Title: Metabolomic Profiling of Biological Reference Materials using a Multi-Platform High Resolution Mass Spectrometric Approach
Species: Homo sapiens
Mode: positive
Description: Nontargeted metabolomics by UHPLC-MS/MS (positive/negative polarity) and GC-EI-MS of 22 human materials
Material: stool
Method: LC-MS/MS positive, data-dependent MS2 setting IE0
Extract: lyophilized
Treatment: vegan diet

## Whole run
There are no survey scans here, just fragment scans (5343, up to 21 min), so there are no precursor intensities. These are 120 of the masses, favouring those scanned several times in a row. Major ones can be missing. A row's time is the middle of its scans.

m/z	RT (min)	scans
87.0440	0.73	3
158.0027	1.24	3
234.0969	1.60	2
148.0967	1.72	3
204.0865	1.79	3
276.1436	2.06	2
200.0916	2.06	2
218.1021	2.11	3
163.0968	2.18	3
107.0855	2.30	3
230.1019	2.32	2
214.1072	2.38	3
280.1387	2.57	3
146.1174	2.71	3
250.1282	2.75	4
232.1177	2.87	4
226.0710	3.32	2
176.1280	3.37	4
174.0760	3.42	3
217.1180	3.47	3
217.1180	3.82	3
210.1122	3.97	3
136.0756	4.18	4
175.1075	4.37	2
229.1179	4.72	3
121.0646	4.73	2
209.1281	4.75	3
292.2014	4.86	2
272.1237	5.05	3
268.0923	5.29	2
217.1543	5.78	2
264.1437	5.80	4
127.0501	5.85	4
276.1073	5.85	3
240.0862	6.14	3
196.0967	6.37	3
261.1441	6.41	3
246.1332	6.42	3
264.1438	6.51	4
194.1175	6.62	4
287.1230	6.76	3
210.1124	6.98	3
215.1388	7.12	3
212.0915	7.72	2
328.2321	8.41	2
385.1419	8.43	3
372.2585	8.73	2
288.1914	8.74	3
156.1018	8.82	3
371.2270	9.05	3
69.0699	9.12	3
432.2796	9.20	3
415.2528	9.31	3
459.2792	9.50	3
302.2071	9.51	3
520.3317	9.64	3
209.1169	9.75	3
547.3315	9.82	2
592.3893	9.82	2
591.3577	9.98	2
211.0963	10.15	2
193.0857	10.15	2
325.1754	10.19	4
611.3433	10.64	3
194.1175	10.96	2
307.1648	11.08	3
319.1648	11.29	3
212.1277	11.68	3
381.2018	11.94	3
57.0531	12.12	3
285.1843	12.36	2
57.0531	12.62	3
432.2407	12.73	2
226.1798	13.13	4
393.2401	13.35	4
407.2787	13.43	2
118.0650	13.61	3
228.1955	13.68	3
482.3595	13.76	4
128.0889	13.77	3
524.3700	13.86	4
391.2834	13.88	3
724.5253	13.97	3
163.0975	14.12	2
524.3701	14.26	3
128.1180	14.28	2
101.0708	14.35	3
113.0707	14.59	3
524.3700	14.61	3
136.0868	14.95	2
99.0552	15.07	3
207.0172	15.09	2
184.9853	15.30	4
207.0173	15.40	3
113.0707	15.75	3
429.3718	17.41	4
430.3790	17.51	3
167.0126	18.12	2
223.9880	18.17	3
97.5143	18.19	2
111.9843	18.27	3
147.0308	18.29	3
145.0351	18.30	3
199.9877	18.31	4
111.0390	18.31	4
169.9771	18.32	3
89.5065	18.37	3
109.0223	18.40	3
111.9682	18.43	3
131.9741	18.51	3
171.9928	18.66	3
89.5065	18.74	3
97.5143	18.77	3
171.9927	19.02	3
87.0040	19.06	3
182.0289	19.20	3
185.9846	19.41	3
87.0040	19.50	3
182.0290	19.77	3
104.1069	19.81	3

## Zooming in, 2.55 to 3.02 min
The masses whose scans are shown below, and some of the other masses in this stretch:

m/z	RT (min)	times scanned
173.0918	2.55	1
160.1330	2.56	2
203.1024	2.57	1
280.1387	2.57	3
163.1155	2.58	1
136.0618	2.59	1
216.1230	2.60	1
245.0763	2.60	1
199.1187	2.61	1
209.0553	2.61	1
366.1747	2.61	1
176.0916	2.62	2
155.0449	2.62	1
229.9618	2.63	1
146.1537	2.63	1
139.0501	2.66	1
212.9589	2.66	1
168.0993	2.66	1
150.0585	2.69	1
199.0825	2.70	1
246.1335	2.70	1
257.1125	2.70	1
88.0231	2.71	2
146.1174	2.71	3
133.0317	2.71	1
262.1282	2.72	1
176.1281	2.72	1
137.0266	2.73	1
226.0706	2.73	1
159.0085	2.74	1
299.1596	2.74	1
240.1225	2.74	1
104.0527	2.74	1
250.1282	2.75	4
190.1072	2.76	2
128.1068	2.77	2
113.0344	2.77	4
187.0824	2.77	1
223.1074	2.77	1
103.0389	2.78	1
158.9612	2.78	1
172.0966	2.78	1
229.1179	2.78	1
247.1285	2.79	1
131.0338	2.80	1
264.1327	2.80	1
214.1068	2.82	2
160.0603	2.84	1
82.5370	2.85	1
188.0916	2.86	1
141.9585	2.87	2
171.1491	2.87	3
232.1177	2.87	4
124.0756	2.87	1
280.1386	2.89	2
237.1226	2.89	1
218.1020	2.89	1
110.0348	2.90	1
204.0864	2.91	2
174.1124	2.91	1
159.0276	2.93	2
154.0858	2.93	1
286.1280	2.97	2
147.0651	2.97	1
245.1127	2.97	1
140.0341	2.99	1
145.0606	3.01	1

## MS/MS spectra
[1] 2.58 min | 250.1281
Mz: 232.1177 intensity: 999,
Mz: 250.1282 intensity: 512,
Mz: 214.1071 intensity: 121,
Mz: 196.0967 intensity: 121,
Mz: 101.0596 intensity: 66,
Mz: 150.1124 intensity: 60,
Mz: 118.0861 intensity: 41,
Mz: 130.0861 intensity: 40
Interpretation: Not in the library, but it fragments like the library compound (CCNC(C=O)C(O)C(O)C(O)CO) offset by +42.0106 = +C2H2O. Formula C10H19NO6, [M+H]+. The formula is firmer than the structure.
Peak assignments:
  m/z 130.0861 C6H12NO2+
  m/z 196.0967 C10H14NO3+ (loss of 3 H2O)
  m/z 214.1071 C10H16NO4+ (loss of 2 H2O)
  m/z 232.1177 C10H18NO5+ (loss of H2O)
  m/z 250.1282 C10H20NO6+ (precursor)

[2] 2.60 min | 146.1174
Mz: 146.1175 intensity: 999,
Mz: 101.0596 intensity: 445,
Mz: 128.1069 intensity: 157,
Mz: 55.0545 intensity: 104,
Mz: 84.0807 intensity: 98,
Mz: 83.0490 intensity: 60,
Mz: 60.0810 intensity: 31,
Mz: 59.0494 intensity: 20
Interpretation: The ion is C7H16NO2+. Confidence 1.00.
Peak assignments:
  m/z 55.0545 C4H7+ (loss of C3H9NO2)
  m/z 59.0494 C3H7O+ (loss of C4H9NO)
  m/z 60.0810 C3H10N+ (loss of C4H6O2)
  m/z 83.0490 C5H7O+
  m/z 84.0807 C5H10N+ (loss of C2H6O2)
  m/z 101.0596 C5H9O2+ (loss of C2H7N)
  m/z 128.1069 C7H14NO+ (loss of H2O)
  m/z 146.1175 C7H16NO2+ (precursor)

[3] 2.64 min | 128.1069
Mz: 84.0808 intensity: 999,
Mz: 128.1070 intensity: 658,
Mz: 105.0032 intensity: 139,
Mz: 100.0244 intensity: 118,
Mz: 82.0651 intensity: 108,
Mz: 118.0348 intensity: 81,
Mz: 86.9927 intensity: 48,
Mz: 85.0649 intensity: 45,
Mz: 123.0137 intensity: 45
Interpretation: The ion is C7H14NO+. Confidence 1.00.
Peak assignments:
  m/z 82.0651 C5H8N+ (loss of C2H6O)
  m/z 84.0808 C5H10N+ (loss of C2H4O)
  m/z 85.0649 C5H9O+ (loss of C2H5N)
  m/z 128.1070 C7H14NO+ (precursor)

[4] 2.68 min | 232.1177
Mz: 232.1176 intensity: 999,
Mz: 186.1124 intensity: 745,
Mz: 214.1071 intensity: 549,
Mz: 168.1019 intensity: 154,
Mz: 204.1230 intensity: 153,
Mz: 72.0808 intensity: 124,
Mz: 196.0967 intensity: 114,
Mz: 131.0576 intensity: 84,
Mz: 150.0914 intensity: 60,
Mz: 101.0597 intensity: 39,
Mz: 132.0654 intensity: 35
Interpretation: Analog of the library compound (CC(O)CN1CC(O)CC1C(=O)O); mass difference +42.0106, +C2H2O. Ion C10H18NO5+, neutral C10H17NO5. The scaffold is a hypothesis.
Peak assignments:
  m/z 150.0914 C9H12NO+
  m/z 168.1019 C9H14NO2+ (loss of CH2O2 + H2O)
  m/z 186.1124 C9H16NO3+ (loss of CH2O2)
  m/z 196.0967 C10H14NO3+ (loss of 2 H2O)
  m/z 214.1071 C10H16NO4+ (loss of H2O)
  m/z 232.1176 C10H18NO5+ (precursor)

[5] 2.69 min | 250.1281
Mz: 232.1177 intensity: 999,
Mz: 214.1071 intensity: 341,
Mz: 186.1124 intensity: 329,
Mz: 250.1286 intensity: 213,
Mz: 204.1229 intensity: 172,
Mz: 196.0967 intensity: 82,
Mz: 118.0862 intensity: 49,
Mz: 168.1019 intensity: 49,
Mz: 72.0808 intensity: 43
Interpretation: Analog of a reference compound (CC(O)C(NC(C)C(O)O)C(=O)O); mass difference +56.0262, +C3H4O. That gives C10H19NO6 ([M+H]+). The link is tentative.
Peak assignments:
  m/z 168.1019 C9H14NO2+
  m/z 186.1124 C9H16NO3+ (loss of CH2O2 + H2O)
  m/z 196.0967 C10H14NO3+ (loss of 3 H2O)
  m/z 204.1229 C9H18NO4+ (loss of CH2O2)
  m/z 214.1071 C10H16NO4+ (loss of 2 H2O)
  m/z 232.1177 C10H18NO5+ (loss of H2O)
  m/z 250.1286 C10H20NO6+ (precursor)

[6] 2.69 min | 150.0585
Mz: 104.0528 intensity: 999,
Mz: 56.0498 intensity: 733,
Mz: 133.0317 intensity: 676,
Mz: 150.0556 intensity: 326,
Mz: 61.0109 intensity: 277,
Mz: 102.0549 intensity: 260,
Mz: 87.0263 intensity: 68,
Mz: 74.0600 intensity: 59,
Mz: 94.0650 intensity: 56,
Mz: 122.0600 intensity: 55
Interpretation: [M+H]+ of Methionine (C5H11NO2S); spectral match. C(CSC)C(N)C(=O)O Isomers are not excluded. Belongs to Organic acids and derivatives / Carboxylic acids and derivatives.
Peak assignments:
  m/z 56.0498 C3H6N+ (loss of C2H6O2S)
  m/z 61.0109 C2H5S+ (loss of C3H7NO2)
  m/z 74.0600 C3H8NO+ (loss of C2H4OS)
  m/z 87.0263 C4H7S+ (loss of CH5NO2)
  m/z 102.0549 C4H8NO2+ (loss of CH4S)
  m/z 104.0528 C4H10NS+ (loss of CH2O2)
  m/z 133.0317 C5H9O2S+ (loss of NH3)

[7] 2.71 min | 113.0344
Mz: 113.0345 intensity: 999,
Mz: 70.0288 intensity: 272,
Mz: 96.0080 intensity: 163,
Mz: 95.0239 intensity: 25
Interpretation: Likely Uracil, O=c1cc[nH]c(=O)[nH]1 (C4H4N2O2, [M+H]+). Confidence 0.80. Likely class: Diazines.
Ranked candidates for C4H4N2O2 [M+H]+:
  Uracil, O=c1cc[nH]c(=O)[nH]1 (80%)
  something else (20%)
Peak assignments:
  m/z 70.0288 C3H4NO+ (loss of HNCO)
  m/z 95.0239 C4H3N2O+ (loss of H2O)
  m/z 96.0080 C4H2NO2+ (loss of NH3)
  m/z 113.0345 C4H5N2O2+ (precursor)

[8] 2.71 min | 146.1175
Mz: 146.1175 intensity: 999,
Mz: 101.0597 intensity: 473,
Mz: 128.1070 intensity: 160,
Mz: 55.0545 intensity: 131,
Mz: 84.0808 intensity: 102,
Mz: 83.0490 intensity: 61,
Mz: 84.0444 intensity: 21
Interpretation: The ion is C7H16NO2+. Confidence 1.00.
Peak assignments:
  m/z 55.0545 C4H7+ (loss of C3H9NO2)
  m/z 83.0490 C5H7O+
  m/z 84.0444 C4H6NO+
  m/z 84.0808 C5H10N+ (loss of C2H6O2)
  m/z 101.0597 C5H9O2+ (loss of C2H7N)
  m/z 128.1070 C7H14NO+ (loss of H2O)
  m/z 146.1175 C7H16NO2+ (precursor)

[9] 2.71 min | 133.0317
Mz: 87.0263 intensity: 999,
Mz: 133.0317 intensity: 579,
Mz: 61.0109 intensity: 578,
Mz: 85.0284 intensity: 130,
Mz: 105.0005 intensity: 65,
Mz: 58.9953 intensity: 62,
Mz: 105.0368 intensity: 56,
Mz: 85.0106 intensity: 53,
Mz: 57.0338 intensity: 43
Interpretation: Comes out with scan 6, and together they fit one molecule, C5H11NO2S, as [M+H]+ there and [M+H-NH3]+ here. The ion is then C5H9O2S+.
Peak assignments:
  m/z 57.0338 C3H5O+ (loss of C2H4OS)
  m/z 58.9953 C2H3S+ (loss of C3H6O2)
  m/z 61.0109 C2H5S+ (loss of C3H4O2)
  m/z 85.0106 C4H5S+ (loss of CH4O2)
  m/z 85.0284 C4H5O2+ (loss of CH4S)
  m/z 87.0263 C4H7S+ (loss of CH2O2)
  m/z 105.0005 C3H5O2S+ (loss of C2H4)
  m/z 105.0368 C4H9OS+ (loss of CO)
  m/z 133.0317 C5H9O2S+ (precursor)

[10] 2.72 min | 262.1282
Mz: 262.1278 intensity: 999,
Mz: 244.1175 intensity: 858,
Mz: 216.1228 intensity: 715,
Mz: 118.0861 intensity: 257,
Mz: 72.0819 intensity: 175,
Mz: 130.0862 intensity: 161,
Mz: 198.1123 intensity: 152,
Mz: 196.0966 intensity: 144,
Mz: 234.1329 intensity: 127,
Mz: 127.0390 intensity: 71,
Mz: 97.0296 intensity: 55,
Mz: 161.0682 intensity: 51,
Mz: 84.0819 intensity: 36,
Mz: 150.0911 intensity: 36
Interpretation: The ion is C11H20NO6+. Confidence 1.00. Likely class: Carboxylic acids and derivatives.
Peak assignments:
  m/z 118.0861 C5H12NO2+
  m/z 127.0390 C6H7O3+
  m/z 130.0862 C6H12NO2+
  m/z 150.0911 C9H12NO+
  m/z 196.0966 C10H14NO3+
  m/z 198.1123 C10H16NO3+ (loss of CH2O2 + H2O)
  m/z 216.1228 C10H18NO4+ (loss of CH2O2)
  m/z 234.1329 C10H20NO5+ (loss of CO)
  m/z 244.1175 C11H18NO5+ (loss of H2O)
  m/z 262.1278 C11H20NO6+ (precursor)

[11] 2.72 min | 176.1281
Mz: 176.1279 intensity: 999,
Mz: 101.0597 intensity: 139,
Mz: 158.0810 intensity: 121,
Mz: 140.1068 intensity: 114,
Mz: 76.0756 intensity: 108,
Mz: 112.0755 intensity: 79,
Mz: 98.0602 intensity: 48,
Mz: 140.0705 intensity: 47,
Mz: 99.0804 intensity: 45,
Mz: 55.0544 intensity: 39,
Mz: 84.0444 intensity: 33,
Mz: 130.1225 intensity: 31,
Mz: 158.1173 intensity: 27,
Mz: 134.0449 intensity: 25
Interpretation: Likely formula C8H17NO3 ([M+H]+, ion C8H18NO3+). Confidence 0.95.
Ranked candidates for C8H17NO3 [M+H]+:
  5-(3-hydroxypropylamino)pentanoic acid, O=C(O)CCCCNCCCO (26%)
  something else (74%)
Peak assignments:
  m/z 55.0544 C4H7+
  m/z 76.0756 C3H10NO+
  m/z 84.0444 C4H6NO+
  m/z 98.0602 C5H8NO+
  m/z 99.0804 C6H11O+ (loss of C2H7NO2)
  m/z 101.0597 C5H9O2+ (loss of C3H9NO)
  m/z 112.0755 C6H10NO+
  m/z 130.1225 C7H16NO+ (loss of CH2O2)
  m/z 140.1068 C8H14NO+ (loss of 2 H2O)
  m/z 158.1173 C8H16NO2+ (loss of H2O)
  m/z 176.1279 C8H18NO3+ (precursor)

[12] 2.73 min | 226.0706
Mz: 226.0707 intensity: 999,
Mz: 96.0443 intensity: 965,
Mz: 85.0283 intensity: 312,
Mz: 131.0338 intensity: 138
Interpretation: The ion is C10H12NO5+. Confidence 0.94.
Ranked candidates for C10H12NO5 [M]+:
  O=C(O)CCC(C(=O)O)[n+]1cccc(O)c1 (in silico) (18%)
  something else (82%)
Peak assignments:
  m/z 85.0283 C4H5O2+
  m/z 96.0443 C5H6NO+
  m/z 131.0338 C5H7O4+ (loss of C5H5NO)
  m/z 226.0707 C10H12NO5+ (precursor)

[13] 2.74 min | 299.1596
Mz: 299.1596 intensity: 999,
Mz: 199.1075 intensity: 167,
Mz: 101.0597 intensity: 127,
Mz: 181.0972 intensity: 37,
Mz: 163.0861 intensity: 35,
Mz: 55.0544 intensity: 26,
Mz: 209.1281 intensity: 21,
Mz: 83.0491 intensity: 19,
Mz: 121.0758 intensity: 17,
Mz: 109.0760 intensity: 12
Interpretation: Ion C14H23N2O5+; neutral C14H22N2O5, RDBE 5; structure open.
Peak assignments:
  m/z 55.0544 C4H7+
  m/z 83.0491 C5H7O+
  m/z 101.0597 C5H9O2+
  m/z 109.0760 C6H9N2+
  m/z 121.0758 C7H9N2+
  m/z 163.0861 C9H11N2O+
  m/z 181.0972 C9H13N2O2+
  m/z 199.1075 C9H15N2O3+
  m/z 209.1281 C11H17N2O2+ (loss of C3H6O3)
  m/z 299.1596 C14H23N2O5+ (precursor)

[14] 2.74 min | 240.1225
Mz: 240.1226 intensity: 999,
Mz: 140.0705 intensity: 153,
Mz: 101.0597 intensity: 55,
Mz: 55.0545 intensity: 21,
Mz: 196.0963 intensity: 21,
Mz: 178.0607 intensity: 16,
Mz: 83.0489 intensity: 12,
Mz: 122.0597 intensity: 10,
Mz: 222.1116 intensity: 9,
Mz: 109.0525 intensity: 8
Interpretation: The ion is C12H18NO4+. Confidence 0.99.
Ranked candidates for C12H17NO4 [M+H]+:
  CCc1c(O)c(=O)ccn1CCCCC(=O)O (in silico) (17%)
  something else (83%)
Peak assignments:
  m/z 55.0545 C4H7+
  m/z 83.0489 C5H7O+
  m/z 101.0597 C5H9O2+
  m/z 122.0597 C7H8NO+
  m/z 140.0705 C7H10NO2+
  m/z 196.0963 C10H14NO3+ (loss of C2H4O)
  m/z 222.1116 C12H16NO3+ (loss of H2O)
  m/z 240.1226 C12H18NO4+ (precursor)

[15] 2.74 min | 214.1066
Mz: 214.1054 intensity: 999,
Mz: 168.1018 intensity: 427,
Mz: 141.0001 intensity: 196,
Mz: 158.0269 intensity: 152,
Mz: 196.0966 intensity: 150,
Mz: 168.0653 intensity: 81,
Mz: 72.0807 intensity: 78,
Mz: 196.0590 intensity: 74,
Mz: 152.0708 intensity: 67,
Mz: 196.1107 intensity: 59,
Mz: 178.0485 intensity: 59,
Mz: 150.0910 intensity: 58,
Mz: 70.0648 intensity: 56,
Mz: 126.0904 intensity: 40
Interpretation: Appears at about the same time as scan 1, and the two masses fit one molecule, C10H19NO6, as [M+H]+ there and [M+H-2H2O]+ here. From this scan alone: Losses from the precursor: H2O to 196.0966, CH2O2 to 168.1018, C2H6O to 168.0653, CH2O2 + H2O to 150.0910. Small ions: 168.0653 C8H10NO3+, 152.0708 C8H10NO2+, 150.0910 C9H12NO+, 72.0807 C4H10N+, 70.0648 C4H8N+. No formula scored well. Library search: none.

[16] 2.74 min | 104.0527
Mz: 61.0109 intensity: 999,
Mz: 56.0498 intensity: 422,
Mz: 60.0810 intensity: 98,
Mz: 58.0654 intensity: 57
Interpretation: The ion is C4H10NS+. Possibly formed in the source. Confidence 1.00.
Peak assignments:
  m/z 56.0498 C3H6N+ (loss of CH4S)
  m/z 58.0654 C3H8N+ (loss of CH2S)
  m/z 60.0810 C3H10N+ (loss of CS)
  m/z 61.0109 C2H5S+ (loss of C2H5N)

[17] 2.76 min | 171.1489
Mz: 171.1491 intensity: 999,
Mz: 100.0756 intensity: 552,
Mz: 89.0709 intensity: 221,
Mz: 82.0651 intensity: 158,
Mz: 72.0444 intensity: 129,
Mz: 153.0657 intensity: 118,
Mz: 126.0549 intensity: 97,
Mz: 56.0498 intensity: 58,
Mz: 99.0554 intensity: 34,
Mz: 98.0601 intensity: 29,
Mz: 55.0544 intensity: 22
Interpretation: Likely formula C9H18N2O ([M+H]+, ion C9H19N2O+). Confidence 0.94.
Peak assignments:
  m/z 55.0544 C4H7+
  m/z 56.0498 C3H6N+
  m/z 72.0444 C3H6NO+ (loss of C6H13N)
  m/z 82.0651 C5H8N+ (loss of C4H11NO)
  m/z 89.0709 C3H9N2O+ (loss of C6H10)
  m/z 98.0601 C5H8NO+ (loss of C4H11N)
  m/z 99.0554 C4H7N2O+ (loss of C5H12)
  m/z 100.0756 C5H10NO+ (loss of C4H9N)
  m/z 171.1491 C9H19N2O+ (precursor)

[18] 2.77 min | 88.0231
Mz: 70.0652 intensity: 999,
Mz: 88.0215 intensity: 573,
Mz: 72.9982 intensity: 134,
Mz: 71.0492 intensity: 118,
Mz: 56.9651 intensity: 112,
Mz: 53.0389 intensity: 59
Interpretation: No formula scored well. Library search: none.

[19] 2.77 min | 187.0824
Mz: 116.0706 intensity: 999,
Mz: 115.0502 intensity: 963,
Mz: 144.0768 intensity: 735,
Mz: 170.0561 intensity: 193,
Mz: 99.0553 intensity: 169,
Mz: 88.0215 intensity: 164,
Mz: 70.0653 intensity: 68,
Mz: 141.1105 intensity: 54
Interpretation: The ion is C6H11N4O3+. Confidence 0.93.
Peak assignments:
  m/z 70.0653 C4H8N+
  m/z 99.0553 C4H7N2O+ (loss of C2H4N2O2)
  m/z 115.0502 C4H7N2O2+ (loss of C2H4N2O)
  m/z 116.0706 C5H10NO2+ (loss of CHN3O)
  m/z 144.0768 C5H10N3O2+ (loss of HNCO)
  m/z 170.0561 C6H8N3O3+ (loss of NH3)

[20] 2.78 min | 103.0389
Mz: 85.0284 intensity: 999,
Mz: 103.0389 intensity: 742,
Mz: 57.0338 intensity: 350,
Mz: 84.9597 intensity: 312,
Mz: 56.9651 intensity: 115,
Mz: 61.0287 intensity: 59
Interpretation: Likely formula C4H6O3 ([M+H]+, ion C4H7O3+). Confidence 0.98.
Ranked candidates for C4H6O3 [M+H]+:
  Acetoacetic acid, CC(=O)CC(=O)O (9%)
  O=C1CC(O)CO1 (6%)
  3,4-dihydroxybut-3-en-2-one, CC(=O)C(O)=CO (5%)
  something else (80%)
Peak assignments:
  m/z 57.0338 C3H5O+ (loss of CH2O2)
  m/z 61.0287 C2H5O2+ (loss of C2H2O)
  m/z 85.0284 C4H5O2+ (loss of H2O)
  m/z 103.0389 C4H7O3+ (precursor)

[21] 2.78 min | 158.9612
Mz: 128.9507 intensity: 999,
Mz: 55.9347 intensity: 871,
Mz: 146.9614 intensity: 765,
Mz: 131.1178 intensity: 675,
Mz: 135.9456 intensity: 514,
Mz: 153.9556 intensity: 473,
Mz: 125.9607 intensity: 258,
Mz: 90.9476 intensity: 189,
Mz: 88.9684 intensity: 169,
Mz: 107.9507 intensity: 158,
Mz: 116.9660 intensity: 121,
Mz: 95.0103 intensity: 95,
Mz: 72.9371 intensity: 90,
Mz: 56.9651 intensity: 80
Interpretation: Reads as inorganic or metal-containing ion. Confidence 0.80.

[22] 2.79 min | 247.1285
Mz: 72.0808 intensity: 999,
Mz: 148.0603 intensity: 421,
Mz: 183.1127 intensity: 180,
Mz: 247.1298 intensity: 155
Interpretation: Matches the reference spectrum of Val-Glu. Formula C10H18N2O5, ion [M+H]+, structure CC(C)C(N)C(=O)NC(CCC(=O)O)C(=O)O. A positional isomer or stereoisomer could give the same spectrum. Belongs to Organic acids and derivatives / Carboxylic acids and derivatives.
Peak assignments:
  m/z 72.0808 C4H10N+ valine immonium
  m/z 148.0603 C5H10NO4+ (piece *NC(CCC(=O)O)C(=O)O)
  m/z 247.1298 C10H19N2O5+ (precursor)

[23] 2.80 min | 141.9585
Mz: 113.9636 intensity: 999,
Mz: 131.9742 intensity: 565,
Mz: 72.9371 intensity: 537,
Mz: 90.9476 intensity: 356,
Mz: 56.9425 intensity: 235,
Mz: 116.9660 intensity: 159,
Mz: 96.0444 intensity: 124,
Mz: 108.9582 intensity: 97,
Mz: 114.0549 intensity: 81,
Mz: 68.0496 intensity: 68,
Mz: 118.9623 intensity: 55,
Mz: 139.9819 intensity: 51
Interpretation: Reads as inorganic or metal-containing ion. Confidence 0.80.

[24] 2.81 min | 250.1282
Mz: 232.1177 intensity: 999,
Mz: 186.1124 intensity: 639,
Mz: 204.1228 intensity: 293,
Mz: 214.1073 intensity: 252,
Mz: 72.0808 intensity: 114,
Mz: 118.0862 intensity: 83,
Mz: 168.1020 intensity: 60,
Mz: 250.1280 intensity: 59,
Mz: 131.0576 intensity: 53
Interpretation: Likely formula C10H19NO6 ([M+H]+, ion C10H20NO6+). Confidence 0.98. Likely class: Carboxylic acids and derivatives.
Ranked candidates for C10H19NO6 [M+H]+:
  CC(C)C(NCC1(O)OCC(O)C1O)C(=O)O (in silico) (14%)
  CC(C)C(NCC(=O)C(O)C(O)CO)C(=O)O (13%)
  O=C(O)CCCCNCC1(O)OCC(O)C1O (4%)
  something else (69%)
Peak assignments:
  m/z 72.0808 C4H10N+
  m/z 118.0862 C5H12NO2+
  m/z 168.1020 C9H14NO2+
  m/z 186.1124 C9H16NO3+ (loss of CH2O2 + H2O)
  m/z 204.1228 C9H18NO4+ (loss of CH2O2)
  m/z 214.1073 C10H16NO4+ (loss of 2 H2O)
  m/z 232.1177 C10H18NO5+ (loss of H2O)
  m/z 250.1280 C10H20NO6+ (precursor)

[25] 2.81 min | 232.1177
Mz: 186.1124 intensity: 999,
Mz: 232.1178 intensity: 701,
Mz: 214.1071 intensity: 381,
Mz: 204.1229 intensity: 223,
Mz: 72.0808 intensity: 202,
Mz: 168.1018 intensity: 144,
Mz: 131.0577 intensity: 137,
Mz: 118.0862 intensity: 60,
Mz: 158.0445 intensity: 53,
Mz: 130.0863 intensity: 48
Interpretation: The ion is C10H18NO5+. Confidence 1.00. Likely class: Carboxylic acids and derivatives.
Peak assignments:
  m/z 72.0808 C4H10N+
  m/z 118.0862 C5H12NO2+
  m/z 130.0863 C6H12NO2+
  m/z 158.0445 C6H8NO4+ (loss of C4H10O)
  m/z 168.1018 C9H14NO2+ (loss of CH2O2 + H2O)
  m/z 186.1124 C9H16NO3+ (loss of CH2O2)
  m/z 204.1229 C9H18NO4+ (loss of CO)
  m/z 214.1071 C10H16NO4+ (loss of H2O)
  m/z 232.1178 C10H18NO5+ (precursor)

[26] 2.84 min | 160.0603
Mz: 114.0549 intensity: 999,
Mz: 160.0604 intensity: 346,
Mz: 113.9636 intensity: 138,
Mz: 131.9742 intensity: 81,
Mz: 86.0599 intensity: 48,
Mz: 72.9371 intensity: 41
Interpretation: The ion is C6H10NO4+. Confidence 0.99.
Ranked candidates for C6H9NO4 [M+H]+:
  5-hydroxy-6-oxopiperidine-2-carboxylic acid, O=C1NC(C(=O)O)CCC1O (17%)
  2-iminohexanedioic acid, N=C(CCCC(=O)O)C(=O)O (17%)
  O=C(O)C1CCC(C(=O)O)N1 (15%)
  something else (51%)
Peak assignments:
  m/z 86.0599 C4H8NO+ (loss of C2H2O3)
  m/z 114.0549 C5H8NO2+ (loss of CH2O2)
  m/z 160.0604 C6H10NO4+ (precursor)

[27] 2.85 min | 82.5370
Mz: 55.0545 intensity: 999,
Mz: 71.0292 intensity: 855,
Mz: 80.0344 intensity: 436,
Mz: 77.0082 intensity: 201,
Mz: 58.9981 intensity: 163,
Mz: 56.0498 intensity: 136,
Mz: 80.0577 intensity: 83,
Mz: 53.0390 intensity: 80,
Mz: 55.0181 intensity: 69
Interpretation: No formula scored well. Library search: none.

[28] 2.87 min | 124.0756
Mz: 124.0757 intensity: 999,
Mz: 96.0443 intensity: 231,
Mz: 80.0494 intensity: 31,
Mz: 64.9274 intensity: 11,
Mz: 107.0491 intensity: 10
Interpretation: The ion is C7H10NO+. Confidence 1.00.
Peak assignments:
  m/z 80.0494 C5H6N+ (loss of C2H4O)
  m/z 96.0443 C5H6NO+ (loss of C2H4)
  m/z 107.0491 C7H7O+ (loss of NH3)
  m/z 124.0757 C7H10NO+ (precursor)

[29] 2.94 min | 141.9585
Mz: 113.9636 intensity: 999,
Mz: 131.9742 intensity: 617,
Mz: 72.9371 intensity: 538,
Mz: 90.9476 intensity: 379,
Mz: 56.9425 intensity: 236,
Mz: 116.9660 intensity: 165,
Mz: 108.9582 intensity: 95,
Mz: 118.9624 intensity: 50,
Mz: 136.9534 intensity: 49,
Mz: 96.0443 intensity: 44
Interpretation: Reads as inorganic or metal-containing ion. Confidence 0.80.

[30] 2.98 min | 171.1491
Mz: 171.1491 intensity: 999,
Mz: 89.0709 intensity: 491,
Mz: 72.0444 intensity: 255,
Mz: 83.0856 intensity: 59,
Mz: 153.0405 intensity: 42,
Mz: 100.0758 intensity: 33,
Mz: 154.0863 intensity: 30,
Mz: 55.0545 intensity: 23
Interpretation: Likely formula C9H18N2O ([M+H]+, ion C9H19N2O+). Confidence 0.88.
Ranked candidates for C9H18N2O [M+H]+:
  3-Cyclohexyl-1,1-dimethylurea, CN(C)C(=O)NC1CCCCC1 (27%)
  something else (73%)
Peak assignments:
  m/z 55.0545 C4H7+
  m/z 72.0444 C3H6NO+ (loss of C6H13N)
  m/z 83.0856 C6H11+ (loss of C3H8N2O)
  m/z 89.0709 C3H9N2O+ (loss of C6H10)
  m/z 100.0758 C5H10NO+ (loss of C4H9N)
  m/z 171.1491 C9H19N2O+ (precursor)

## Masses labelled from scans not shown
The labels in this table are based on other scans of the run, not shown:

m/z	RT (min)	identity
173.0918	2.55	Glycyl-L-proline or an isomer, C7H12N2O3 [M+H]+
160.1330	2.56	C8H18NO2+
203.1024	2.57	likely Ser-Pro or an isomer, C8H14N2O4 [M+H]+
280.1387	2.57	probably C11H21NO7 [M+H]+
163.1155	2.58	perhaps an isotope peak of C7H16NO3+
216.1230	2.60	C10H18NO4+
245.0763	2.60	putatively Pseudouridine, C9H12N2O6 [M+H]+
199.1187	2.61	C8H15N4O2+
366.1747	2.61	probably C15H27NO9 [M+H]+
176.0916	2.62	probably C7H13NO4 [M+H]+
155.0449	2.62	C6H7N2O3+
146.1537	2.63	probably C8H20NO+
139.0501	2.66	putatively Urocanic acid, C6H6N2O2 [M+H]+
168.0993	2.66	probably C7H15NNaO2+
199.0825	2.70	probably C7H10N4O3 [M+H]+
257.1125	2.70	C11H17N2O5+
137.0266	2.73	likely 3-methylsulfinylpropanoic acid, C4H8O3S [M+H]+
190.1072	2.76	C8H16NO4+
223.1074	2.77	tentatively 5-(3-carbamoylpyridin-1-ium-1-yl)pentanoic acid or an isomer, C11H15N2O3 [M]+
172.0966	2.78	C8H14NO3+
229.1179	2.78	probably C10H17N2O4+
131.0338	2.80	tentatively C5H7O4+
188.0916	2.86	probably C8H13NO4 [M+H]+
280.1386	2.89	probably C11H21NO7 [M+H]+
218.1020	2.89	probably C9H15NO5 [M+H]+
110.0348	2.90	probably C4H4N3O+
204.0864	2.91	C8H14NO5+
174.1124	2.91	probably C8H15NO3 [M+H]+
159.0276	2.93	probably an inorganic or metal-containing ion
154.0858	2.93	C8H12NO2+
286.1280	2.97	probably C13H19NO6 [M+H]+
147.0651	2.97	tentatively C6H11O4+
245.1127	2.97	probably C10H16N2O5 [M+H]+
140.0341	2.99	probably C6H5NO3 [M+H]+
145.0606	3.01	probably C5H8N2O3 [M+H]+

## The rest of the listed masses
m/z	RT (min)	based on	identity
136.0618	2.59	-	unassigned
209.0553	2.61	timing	probably [M+H-2H2O]+ of the molecule that gives 245.0763 (putatively Pseudouridine)
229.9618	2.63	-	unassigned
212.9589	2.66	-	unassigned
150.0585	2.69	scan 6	putatively Methionine, C5H11NO2S [M+H]+
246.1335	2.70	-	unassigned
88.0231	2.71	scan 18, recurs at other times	unassigned (perhaps background, or a peak's tail)
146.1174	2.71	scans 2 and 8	C7H16NO2+
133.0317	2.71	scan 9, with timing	probably [M+H-NH3]+ of the molecule that gives 150.0585 (putatively Methionine)
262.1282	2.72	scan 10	C11H20NO6+
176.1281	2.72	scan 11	probably C8H17NO3 [M+H]+
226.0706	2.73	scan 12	C10H12NO5+
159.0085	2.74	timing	probably [M+Na]+ of the molecule that gives 137.0266 (likely 3-methylsulfinylpropanoic acid)
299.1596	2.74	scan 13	C14H23N2O5+
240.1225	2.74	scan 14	C12H18NO4+
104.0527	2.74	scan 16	C4H10NS+
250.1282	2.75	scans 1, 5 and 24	probably C10H19NO6 [M+H]+
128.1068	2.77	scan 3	C7H14NO+
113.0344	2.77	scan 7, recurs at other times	likely Uracil, C4H4N2O2 [M+H]+ (perhaps background, or a peak's tail)
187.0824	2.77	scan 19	C6H11N4O3+
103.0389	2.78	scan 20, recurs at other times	probably C4H6O3 [M+H]+ (perhaps background, or a peak's tail)
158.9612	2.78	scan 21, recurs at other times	probably an inorganic or metal-containing ion (perhaps background, or a peak's tail)
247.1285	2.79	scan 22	putatively Val-Glu, C10H18N2O5 [M+H]+
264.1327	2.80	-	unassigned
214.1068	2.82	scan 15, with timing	probably [M+H-2H2O]+ of the molecule that gives 250.1282 (C10H19NO6)
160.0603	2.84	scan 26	C6H10NO4+
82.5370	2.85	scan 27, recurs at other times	unassigned (perhaps background, or a peak's tail)
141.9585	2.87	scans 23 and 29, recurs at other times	probably an inorganic or metal-containing ion (perhaps background, or a peak's tail)
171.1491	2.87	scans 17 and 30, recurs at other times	probably C9H18N2O [M+H]+ (perhaps background, or a peak's tail)
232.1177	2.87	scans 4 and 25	C10H18NO5+
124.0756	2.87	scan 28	C7H10NO+
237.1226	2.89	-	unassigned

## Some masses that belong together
- At 2.60 min, 2 masses probably come from one molecule, putatively Pseudouridine (C9H12N2O6): 245.0763 [M+H]+ and 209.0553 [M+H-2H2O]+.
- At 2.69 min, 2 masses probably come from one molecule, putatively Methionine (C5H11NO2S): 150.0585 [M+H]+ and 133.0317 [M+H-NH3]+.
- At 2.73 min, 2 masses probably come from one molecule, likely 3-methylsulfinylpropanoic acid (C4H8O3S): 137.0266 [M+H]+ and 159.0085 [M+Na]+.
- At 2.75 min, 2 masses probably come from one molecule, C10H19NO6: 250.1282 [M+H]+ and 214.1068 [M+H-2H2O]+.